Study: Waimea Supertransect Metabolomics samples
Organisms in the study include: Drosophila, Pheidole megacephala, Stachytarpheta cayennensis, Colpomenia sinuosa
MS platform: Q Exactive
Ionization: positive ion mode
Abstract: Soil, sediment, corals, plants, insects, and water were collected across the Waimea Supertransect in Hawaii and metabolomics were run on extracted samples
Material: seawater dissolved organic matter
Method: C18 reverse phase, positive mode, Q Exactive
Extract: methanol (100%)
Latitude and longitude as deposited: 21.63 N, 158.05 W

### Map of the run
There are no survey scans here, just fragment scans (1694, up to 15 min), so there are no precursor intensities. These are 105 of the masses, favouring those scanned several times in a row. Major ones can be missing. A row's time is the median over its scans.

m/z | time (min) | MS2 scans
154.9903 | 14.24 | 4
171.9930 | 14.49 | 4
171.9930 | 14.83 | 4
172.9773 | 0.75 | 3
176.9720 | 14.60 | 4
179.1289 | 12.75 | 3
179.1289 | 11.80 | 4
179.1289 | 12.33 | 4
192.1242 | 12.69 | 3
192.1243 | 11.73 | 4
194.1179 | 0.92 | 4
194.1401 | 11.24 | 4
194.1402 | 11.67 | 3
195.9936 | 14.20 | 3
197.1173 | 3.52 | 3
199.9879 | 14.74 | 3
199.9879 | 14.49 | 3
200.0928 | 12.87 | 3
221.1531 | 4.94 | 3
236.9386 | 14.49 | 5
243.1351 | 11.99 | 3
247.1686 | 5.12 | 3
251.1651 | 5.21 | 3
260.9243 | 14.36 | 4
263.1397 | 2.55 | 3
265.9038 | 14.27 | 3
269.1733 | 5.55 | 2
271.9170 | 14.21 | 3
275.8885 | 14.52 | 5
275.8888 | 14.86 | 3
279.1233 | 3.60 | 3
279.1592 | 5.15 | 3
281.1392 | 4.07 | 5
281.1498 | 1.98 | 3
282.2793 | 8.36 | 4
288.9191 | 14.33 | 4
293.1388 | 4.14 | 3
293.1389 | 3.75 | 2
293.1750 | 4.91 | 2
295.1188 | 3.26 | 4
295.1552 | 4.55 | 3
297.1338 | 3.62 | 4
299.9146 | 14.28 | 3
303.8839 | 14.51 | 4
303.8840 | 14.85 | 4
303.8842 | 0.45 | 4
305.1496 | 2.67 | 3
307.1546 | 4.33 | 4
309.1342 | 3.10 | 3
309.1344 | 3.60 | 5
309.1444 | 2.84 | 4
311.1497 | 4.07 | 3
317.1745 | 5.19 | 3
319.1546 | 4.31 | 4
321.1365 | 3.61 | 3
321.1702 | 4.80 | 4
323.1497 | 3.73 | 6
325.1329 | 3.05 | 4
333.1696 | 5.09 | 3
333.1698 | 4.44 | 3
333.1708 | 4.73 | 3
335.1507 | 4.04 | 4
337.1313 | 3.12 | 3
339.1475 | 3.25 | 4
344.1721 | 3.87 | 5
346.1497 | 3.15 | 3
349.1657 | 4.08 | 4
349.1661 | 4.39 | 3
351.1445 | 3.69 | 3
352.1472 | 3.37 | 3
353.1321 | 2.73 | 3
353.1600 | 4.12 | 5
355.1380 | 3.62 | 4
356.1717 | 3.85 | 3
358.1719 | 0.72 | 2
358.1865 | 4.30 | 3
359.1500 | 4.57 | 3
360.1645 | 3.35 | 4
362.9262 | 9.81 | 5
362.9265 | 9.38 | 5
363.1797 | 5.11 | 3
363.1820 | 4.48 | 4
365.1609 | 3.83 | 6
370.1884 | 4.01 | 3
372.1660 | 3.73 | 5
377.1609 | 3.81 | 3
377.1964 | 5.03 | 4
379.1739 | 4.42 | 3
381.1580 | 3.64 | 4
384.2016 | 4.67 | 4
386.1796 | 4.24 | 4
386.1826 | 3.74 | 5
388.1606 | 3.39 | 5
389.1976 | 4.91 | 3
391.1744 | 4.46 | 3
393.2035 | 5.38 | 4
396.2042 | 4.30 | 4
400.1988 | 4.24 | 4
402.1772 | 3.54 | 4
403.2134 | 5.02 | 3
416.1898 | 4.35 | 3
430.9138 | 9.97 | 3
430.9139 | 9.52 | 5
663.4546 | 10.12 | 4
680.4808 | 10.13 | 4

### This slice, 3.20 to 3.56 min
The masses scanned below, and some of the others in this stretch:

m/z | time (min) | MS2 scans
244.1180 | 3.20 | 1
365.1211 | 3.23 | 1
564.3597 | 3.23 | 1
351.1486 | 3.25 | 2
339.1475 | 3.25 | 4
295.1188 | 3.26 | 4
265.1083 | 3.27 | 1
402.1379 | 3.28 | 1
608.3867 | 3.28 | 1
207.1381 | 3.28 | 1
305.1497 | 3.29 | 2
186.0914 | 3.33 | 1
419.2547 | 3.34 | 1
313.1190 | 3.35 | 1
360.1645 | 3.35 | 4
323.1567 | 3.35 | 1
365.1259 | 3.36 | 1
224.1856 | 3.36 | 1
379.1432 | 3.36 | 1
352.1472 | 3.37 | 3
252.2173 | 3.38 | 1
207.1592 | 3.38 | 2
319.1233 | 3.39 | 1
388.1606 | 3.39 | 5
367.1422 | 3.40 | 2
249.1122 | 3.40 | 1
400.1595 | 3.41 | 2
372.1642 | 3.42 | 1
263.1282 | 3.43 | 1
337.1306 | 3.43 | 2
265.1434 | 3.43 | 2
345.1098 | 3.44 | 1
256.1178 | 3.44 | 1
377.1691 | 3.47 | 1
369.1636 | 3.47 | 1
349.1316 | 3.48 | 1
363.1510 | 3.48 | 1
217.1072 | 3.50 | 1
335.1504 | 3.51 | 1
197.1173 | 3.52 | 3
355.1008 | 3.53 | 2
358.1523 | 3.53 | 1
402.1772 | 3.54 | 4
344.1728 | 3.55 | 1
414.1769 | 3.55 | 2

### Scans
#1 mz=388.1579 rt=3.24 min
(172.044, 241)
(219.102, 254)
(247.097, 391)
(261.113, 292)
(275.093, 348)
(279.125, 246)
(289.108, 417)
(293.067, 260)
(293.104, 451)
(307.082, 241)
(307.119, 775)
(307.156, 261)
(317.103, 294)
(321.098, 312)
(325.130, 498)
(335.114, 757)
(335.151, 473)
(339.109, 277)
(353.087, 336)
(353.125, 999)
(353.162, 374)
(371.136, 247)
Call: The ion is C17H26NO9+.
Fragment ions:
- 219.102 = C13H15O3+
- 247.097 = C14H15O4+
- 261.113 = C15H17O4+
- 275.093 = C15H15O5+
- 279.125 = C15H19O5+
- 289.108 = C16H17O5+
- 293.067 = C14H13O7+
- 293.104 = C15H17O6+
- 307.082 = C15H15O7+
- 307.119 = C16H19O6+
- 317.103 = C17H17O6+
- 321.098 = C16H17O7+
- 325.130 = C16H21O7+ loss of CH5NO2
- 335.114 = C17H19O7+ loss of 2 H2O + NH3
- 339.109 = C16H19O8+
- 353.125 = C17H21O8+ loss of H2O + NH3
- 371.136 = C17H23O9+ loss of NH3

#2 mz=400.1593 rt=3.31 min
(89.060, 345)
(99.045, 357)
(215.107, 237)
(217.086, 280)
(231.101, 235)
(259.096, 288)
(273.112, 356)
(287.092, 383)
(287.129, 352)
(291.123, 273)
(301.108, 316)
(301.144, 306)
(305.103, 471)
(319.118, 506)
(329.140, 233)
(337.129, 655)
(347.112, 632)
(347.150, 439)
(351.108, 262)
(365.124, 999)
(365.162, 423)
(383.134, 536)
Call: Ion C18H26NO9+, likely [M+NH4]+ of C18H22O9; structure open.
Fragment ions:
- 89.060 = C4H9O2+
- 99.045 = C5H7O2+
- 215.107 = C14H15O2+
- 217.086 = C13H13O3+
- 259.096 = C15H15O4+
- 273.112 = C16H17O4+
- 287.092 = C16H15O5+
- 287.129 = C17H19O4+
- 291.123 = C16H19O5+
- 301.108 = C17H17O5+
- 305.103 = C16H17O6+
- 319.118 = C17H19O6+
- 337.129 = C17H21O7+ loss of CH5NO2
- 347.112 = C18H19O7+ loss of 2 H2O + NH3
- 351.108 = C17H19O8+
- 365.124 = C18H21O8+ loss of H2O + NH3
- 383.134 = C18H23O9+ loss of NH3

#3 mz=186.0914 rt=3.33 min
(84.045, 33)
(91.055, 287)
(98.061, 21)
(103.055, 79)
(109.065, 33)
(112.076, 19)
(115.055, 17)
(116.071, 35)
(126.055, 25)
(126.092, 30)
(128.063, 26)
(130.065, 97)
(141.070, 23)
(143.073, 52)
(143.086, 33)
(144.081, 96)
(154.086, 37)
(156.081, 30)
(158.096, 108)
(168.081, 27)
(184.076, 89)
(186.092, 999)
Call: The ion is best explained as C12H12NO+.
Fragment ions:
- 84.045 = C4H6NO+
- 91.055 = C7H7+ loss of C5H5NO
- 98.061 = C5H8NO+ loss of C7H4
- 103.055 = C8H7+ loss of C4H5NO
- 109.065 = C7H9O+ loss of C5H3N
- 115.055 = C9H7+ loss of C3H5NO
- 130.065 = C9H8N+ loss of C3H4O
- 141.070 = C11H9+ loss of CH3NO
- 143.073 = C10H9N+•
- 143.086 = C11H11+ loss of HNCO
- 144.081 = C10H10N+ loss of C2H2O
- 156.081 = C11H10N+ loss of CH2O
- 158.096 = C11H12N+ loss of CO
- 168.081 = C12H10N+ loss of H2O
- 186.092 = C12H12NO+ (precursor)

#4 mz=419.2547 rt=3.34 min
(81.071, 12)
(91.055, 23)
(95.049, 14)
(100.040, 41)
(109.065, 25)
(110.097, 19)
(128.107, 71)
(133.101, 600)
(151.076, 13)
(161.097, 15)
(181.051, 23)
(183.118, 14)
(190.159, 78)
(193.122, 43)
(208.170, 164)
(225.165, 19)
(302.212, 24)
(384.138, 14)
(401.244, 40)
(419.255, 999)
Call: Tentative formulas, best first: C23H35N2O5+, score 0.73. If right, neutral C23H34N2O5, [M+H]+. If C23H35N2O5+: fragments: 401.244 C23H33N2O4+, 208.170 C13H22NO+, 193.122 C12H17O2+, 190.159 C13H20N+, 133.101 C10H13+, 128.107 C7H14NO+, 109.065 C7H9O+, 100.040 C4H6NO2+. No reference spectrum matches.

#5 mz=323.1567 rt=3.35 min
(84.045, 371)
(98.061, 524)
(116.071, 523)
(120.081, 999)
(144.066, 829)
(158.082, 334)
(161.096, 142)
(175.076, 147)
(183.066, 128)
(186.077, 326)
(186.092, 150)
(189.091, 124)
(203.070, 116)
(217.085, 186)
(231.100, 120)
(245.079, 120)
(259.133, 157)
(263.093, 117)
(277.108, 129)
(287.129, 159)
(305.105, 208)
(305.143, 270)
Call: Fragments with one fitting formula: 144.066 C6H10NO3+, 120.081 C8H10N+, 116.071 C5H10NO2+, 98.061 C5H8NO+, 84.045 C4H6NO+. Possible markers: 120.081 (phenylalanine immonium), 84.045 (glutamate or glutamine fragment). Tentative formulas, best first: C11H23N4O7+, score 0.23. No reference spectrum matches.

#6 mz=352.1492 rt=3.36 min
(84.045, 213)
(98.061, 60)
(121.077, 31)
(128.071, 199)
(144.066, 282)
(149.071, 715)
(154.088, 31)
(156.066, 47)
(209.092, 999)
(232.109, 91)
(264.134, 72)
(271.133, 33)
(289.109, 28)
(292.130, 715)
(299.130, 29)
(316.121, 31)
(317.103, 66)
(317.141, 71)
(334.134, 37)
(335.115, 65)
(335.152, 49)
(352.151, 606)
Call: Precursor loses C2H4O2 to 292.130, C8H13NO5 to 149.071. Fragments with one fitting formula: 144.066 C6H10NO3+, 98.061 C5H8NO+, 84.045 C4H6NO+. Possible markers: 84.045 (glutamate or glutamine fragment). Formula: undetermined. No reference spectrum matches.

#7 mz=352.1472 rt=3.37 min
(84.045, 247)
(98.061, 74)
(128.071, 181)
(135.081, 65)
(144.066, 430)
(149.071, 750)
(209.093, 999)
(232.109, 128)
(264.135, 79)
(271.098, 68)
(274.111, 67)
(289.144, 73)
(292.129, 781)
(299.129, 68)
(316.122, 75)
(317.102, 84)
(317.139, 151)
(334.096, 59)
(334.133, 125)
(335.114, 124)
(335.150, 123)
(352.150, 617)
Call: Tentative formulas, best first: C17H20F2N3O3+, score 0.54. If right, neutral C17H19F2N3O3, [M+H]+. If C17H20F2N3O3+: fragment formulas: 264.135 C13H18N3O3+, 209.093 C10H13N2O3+, 149.071 C8H9N2O+, 144.066 C6H10NO3+, 135.081 C9H11O+, 128.071 C6H10NO2+, 98.061 C5H8NO+, 84.045 C4H6NO+. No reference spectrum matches.

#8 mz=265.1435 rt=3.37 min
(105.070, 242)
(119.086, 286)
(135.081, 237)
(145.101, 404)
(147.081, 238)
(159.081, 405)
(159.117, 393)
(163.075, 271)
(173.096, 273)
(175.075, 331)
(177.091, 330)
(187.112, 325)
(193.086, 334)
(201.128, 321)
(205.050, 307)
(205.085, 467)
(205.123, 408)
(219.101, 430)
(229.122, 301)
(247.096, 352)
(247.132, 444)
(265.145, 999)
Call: The ion is C15H21O4+.
Fragment ions:
- 105.070 = C8H9+
- 119.086 = C9H11+
- 135.081 = C9H11O+
- 145.101 = C11H13+
- 147.081 = C10H11O+
- 159.081 = C11H11O+
- 159.117 = C12H15+
- 163.075 = C10H11O2+
- 173.096 = C12H13O+ loss of C3H8O3
- 175.075 = C11H11O2+ loss of C4H10O2
- 177.091 = C11H13O2+ loss of C4H8O2
- 187.112 = C13H15O+ loss of C2H6O3
- 193.086 = C11H13O3+ loss of C4H8O
- 201.128 = C14H17O+ loss of CH2O2 + H2O
- 205.123 = C13H17O2+ loss of C2H4O2
- 229.122 = C15H17O2+ loss of 2 H2O
- 265.145 = C15H21O4+ (precursor)

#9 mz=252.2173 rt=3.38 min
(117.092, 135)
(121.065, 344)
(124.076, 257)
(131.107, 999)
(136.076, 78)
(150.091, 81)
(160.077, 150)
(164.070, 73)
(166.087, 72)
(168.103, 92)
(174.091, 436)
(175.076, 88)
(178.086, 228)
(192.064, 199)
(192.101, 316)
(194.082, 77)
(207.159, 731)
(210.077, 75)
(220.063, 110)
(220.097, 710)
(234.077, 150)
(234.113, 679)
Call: Ion formula probably C12H30NO4+. A better scan would help confirm this.

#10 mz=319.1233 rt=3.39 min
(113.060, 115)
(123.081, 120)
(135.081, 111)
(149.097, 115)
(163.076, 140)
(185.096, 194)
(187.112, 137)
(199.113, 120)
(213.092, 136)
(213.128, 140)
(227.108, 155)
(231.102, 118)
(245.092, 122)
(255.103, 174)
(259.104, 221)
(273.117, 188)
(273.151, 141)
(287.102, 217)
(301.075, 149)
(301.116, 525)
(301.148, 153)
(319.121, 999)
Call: Precursor loses C2H4O2 to 259.104. Fragments with one fitting formula: 149.097 C10H13O+, 113.060 C6H9O2+. Formula: undetermined. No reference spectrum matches.

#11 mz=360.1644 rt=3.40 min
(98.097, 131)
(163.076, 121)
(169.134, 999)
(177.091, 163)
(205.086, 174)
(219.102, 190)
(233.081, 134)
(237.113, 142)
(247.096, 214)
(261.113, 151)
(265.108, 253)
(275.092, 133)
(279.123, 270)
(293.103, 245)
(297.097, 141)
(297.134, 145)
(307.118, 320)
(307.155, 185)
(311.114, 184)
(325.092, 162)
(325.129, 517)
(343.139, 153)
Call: Ion C16H26NO8+, likely [M+NH4]+ of C16H22O8; structure open.
Fragment ions:
- 163.076 = C10H11O2+
- 177.091 = C11H13O2+
- 219.102 = C13H15O3+
- 233.081 = C13H13O4+
- 237.113 = C13H17O4+
- 247.096 = C14H15O4+
- 261.113 = C15H17O4+
- 265.108 = C14H17O5+
- 275.092 = C15H15O5+
- 279.123 = C15H19O5+
- 293.103 = C15H17O6+
- 297.097 = C14H17O7+
- 297.134 = C15H21O6+ loss of CH5NO2
- 307.118 = C16H19O6+ loss of 2 H2O + NH3
- 311.114 = C15H19O7+
- 325.129 = C16H21O7+ loss of H2O + NH3
- 343.139 = C16H23O8+ loss of NH3

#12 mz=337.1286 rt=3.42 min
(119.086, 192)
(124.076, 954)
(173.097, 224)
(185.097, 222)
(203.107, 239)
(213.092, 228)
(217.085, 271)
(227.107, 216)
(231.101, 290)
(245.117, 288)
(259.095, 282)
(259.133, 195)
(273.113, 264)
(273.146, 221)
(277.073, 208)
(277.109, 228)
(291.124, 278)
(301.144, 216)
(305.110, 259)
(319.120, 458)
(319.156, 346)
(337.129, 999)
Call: The ion is C17H21O7+. A better scan would help confirm this.
Fragment ions:
- 119.086 = C9H11+
- 173.097 = C12H13O+
- 185.097 = C13H13O+
- 203.107 = C13H15O2+
- 213.092 = C14H13O2+
- 227.107 = C15H15O2+
- 231.101 = C14H15O3+
- 245.117 = C15H17O3+ loss of C2H4O4
- 259.133 = C16H19O3+ loss of CH2O4
- 273.113 = C16H17O4+ loss of CH2O2 + H2O
- 277.073 = C14H13O6+ loss of C3H8O
- 277.109 = C15H17O5+ loss of C2H4O2
- 291.124 = C16H19O5+ loss of CH2O2
- 319.120 = C17H19O6+ loss of H2O
- 337.129 = C17H21O7+ (precursor)

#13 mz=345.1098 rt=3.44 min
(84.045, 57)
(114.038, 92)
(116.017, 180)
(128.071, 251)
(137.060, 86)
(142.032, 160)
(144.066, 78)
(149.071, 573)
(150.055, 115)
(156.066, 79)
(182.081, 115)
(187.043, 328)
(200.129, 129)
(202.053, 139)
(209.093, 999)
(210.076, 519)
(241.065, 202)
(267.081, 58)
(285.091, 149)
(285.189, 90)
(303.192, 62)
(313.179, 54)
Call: Precursor loses C2H4O2 to 285.091. Fragments with one fitting formula: 144.066 C6H10NO3+, 84.045 C4H6NO+. Tentative formulas, best first: C14H21N2O6S+, score 0.22. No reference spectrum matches.

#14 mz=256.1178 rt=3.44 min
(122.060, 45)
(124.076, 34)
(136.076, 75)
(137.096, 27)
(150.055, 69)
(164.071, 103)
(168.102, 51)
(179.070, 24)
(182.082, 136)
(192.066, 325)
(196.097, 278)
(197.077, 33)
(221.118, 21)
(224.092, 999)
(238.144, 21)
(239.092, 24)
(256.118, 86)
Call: Ion C12H18NO5+, likely [M+H]+ of C12H17NO5; structure open.
Fragment ions:
- 122.060 = C7H8NO+
- 136.076 = C8H10NO+
- 150.055 = C8H8NO2+
- 164.071 = C9H10NO2+ loss of C3H8O3
- 168.102 = C9H14NO2+ loss of C3H4O3
- 182.082 = C9H12NO3+ loss of C3H6O2
- 192.066 = C10H10NO3+
- 196.097 = C10H14NO3+ loss of C2H4O2
- 224.092 = C11H14NO4+ loss of CH4O
- 256.118 = C12H18NO5+ (precursor)
Chance of each structure for C12H17NO5 [M+H]+:
- COC(=O)CCC1(C)C=C(CC(=O)OC)NC1=O: 0.08
- COC(=O)C=C1CNC(=O)C1(C)CCC(=O)OC: 0.06
- COC(=O)CCC1C(=O)NC2(C)OC(=O)CC12C: 0.04
- other: 0.82

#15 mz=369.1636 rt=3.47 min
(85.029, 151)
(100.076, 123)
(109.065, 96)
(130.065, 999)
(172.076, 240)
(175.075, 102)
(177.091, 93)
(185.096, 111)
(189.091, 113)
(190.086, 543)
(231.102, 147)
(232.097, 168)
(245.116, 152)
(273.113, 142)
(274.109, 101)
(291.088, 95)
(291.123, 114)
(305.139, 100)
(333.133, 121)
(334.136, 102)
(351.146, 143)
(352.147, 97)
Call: Fragments with one fitting formula: 130.065 C9H8N+, 100.076 C5H10NO+, 85.029 C4H5O2+. Possible markers: 130.065 (indole methylene). Formula: undetermined. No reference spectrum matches.

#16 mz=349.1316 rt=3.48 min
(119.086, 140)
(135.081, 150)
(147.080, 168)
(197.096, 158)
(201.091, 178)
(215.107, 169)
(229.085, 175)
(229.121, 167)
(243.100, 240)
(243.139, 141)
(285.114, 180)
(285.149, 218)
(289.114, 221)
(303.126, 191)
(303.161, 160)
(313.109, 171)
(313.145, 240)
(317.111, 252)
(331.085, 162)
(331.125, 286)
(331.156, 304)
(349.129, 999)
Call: Likely calcium adduct ion: CaC15H26O5Na+.

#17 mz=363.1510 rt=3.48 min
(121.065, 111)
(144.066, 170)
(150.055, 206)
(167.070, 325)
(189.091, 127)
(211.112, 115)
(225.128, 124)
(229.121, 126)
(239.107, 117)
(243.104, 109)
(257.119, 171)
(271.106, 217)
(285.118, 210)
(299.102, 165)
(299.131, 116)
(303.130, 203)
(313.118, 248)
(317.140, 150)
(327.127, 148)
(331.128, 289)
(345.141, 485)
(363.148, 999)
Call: Precursor loses H2O to 345.141, C2H4O2 to 303.130. Tentative formulas, best first: C19H21F2N2O3+, score 0.82. If right, neutral C19H20F2N2O3, [M+H]+. If C19H21F2N2O3+: assigned product ions: 345.141 C19H19F2N2O2+, 331.128 C18H17F2N2O2+, 303.130 C17H17F2N2O+, 299.102 C17H13F2N2O+, 271.106 C16H13F2N2+, 257.119 C16H17O3+, 239.107 C16H15O2+, 211.112 C15H15O+, 189.091 C12H13O2+, 167.070 C9H11O3+, 150.055 C8H8NO2+, 144.066 C6H10NO3+, 121.065 C8H9O+. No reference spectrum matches.

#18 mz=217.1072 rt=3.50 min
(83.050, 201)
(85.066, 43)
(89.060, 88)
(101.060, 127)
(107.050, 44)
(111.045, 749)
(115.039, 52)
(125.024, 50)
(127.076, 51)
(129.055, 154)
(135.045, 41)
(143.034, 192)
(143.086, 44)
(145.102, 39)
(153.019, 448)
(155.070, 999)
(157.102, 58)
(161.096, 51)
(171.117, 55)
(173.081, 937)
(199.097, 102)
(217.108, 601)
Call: [M+H]+ of C10H16O5; best candidate, uncertain: Lactone G (AA-DEG), O=C1CCCCC(=O)OCCOCCO1.
Fragment ions:
- 83.050 = C5H7O+
- 85.066 = C5H9O+
- 89.060 = C4H9O2+
- 101.060 = C5H9O2+
- 107.050 = C7H7O+
- 111.045 = C6H7O2+
- 115.039 = C5H7O3+
- 127.076 = C7H11O2+ loss of C3H6O3
- 129.055 = C6H9O3+ loss of C4H8O2
- 135.045 = C8H7O2+
- 143.034 = C6H7O4+ loss of C4H10O
- 155.070 = C8H11O3+ loss of C2H6O2
- 173.081 = C8H13O4+ loss of C2H4O
- 199.097 = C10H15O4+ loss of H2O
- 217.108 = C10H17O5+ (precursor)
Chance of each structure for C10H16O5 [M+H]+:
- Lactone G (AA-DEG), O=C1CCCCC(=O)OCCOCCO1: 0.59
- other: 0.41

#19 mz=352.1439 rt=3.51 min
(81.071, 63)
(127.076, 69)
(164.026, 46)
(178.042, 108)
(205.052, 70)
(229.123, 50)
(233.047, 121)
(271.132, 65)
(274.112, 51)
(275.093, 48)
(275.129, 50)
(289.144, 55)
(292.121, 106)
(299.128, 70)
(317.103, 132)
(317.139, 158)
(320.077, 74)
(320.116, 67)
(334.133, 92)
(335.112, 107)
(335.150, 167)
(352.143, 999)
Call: Fragments with one fitting formula: 81.071 C6H9+. Formula: undetermined. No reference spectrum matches.

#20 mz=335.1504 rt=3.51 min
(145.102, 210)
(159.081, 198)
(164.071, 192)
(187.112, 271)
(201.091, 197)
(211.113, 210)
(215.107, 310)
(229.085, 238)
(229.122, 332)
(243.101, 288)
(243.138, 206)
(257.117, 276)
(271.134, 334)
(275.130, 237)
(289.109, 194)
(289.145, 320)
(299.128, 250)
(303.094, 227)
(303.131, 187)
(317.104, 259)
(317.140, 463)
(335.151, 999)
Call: Ion C18H23O6+, likely [M+H]+ of C18H22O6; structure open.
Fragment ions:
- 145.102 = C11H13+
- 159.081 = C11H11O+
- 187.112 = C13H15O+
- 211.113 = C15H15O+
- 215.107 = C14H15O2+
- 243.138 = C16H19O2+ loss of C2H4O4
- 257.117 = C16H17O3+ loss of C2H6O3
- 271.134 = C17H19O3+ loss of CH2O2 + H2O
- 275.130 = C16H19O4+ loss of C2H4O2
- 289.109 = C16H17O5+ loss of C2H6O
- 289.145 = C17H21O4+ loss of CH2O2
- 299.128 = C18H19O4+ loss of 2 H2O
- 317.140 = C18H21O5+ loss of H2O
- 335.151 = C18H23O6+ (precursor)

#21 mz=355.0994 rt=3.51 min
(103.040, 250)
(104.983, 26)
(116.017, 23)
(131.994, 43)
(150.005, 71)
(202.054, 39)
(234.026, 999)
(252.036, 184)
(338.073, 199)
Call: Precursor loses NH3 to 338.073. Tentative formulas, best first: C12H23N2O6S2+, score 0.74. If right, neutral C12H22N2O6S2, [M+H]+. If C12H23N2O6S2+: fragments: 338.073 C12H20NO6S2+, 252.036 C8H14NO4S2+, 234.026 C8H12NO3S2+, 103.040 C4H7O3+. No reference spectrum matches.

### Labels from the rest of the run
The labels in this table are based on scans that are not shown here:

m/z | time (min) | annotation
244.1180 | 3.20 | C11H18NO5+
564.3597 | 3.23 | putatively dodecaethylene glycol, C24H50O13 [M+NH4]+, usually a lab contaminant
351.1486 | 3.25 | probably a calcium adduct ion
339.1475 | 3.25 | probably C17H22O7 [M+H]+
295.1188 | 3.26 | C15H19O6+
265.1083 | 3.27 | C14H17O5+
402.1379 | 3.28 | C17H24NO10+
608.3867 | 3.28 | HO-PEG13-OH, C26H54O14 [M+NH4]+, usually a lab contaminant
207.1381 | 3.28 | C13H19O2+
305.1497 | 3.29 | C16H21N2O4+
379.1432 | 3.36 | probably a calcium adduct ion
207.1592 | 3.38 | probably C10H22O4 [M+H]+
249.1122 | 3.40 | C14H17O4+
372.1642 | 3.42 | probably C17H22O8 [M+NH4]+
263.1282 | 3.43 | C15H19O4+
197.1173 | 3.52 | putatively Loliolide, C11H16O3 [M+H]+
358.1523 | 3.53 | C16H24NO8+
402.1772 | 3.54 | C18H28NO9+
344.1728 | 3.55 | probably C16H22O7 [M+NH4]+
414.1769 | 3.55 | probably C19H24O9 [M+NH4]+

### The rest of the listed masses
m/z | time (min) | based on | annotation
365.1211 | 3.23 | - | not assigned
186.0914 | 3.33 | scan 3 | C12H12NO+
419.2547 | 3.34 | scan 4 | not assigned
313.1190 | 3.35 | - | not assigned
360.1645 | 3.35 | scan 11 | probably C16H22O8 [M+NH4]+
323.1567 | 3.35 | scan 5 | not assigned
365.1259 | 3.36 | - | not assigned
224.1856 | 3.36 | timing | probably [M+NH4]+ of the molecule that gives 207.1592 (C10H22O4)
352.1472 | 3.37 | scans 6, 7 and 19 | not assigned
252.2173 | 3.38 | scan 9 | tentatively C12H30NO4+
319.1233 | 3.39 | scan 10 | not assigned
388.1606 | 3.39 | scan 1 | C17H26NO9+
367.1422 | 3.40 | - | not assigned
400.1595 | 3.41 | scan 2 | probably C18H22O9 [M+NH4]+
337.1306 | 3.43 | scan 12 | probably C17H21O7+
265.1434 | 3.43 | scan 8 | C15H21O4+
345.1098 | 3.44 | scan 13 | not assigned
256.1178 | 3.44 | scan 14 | probably C12H17NO5 [M+H]+
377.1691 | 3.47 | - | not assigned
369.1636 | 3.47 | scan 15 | not assigned
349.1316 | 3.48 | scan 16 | probably a calcium adduct ion
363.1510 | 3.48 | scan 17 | not assigned
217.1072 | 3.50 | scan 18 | tentatively Lactone G (AA-DEG), C10H16O5 [M+H]+, usually a lab contaminant
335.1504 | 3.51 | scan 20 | probably C18H22O6 [M+H]+
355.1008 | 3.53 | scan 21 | not assigned

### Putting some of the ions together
- At 3.38 min, 2 masses probably come from one molecule, C10H22O4: 207.1592 [M+H]+ and 224.1856 [M+NH4]+.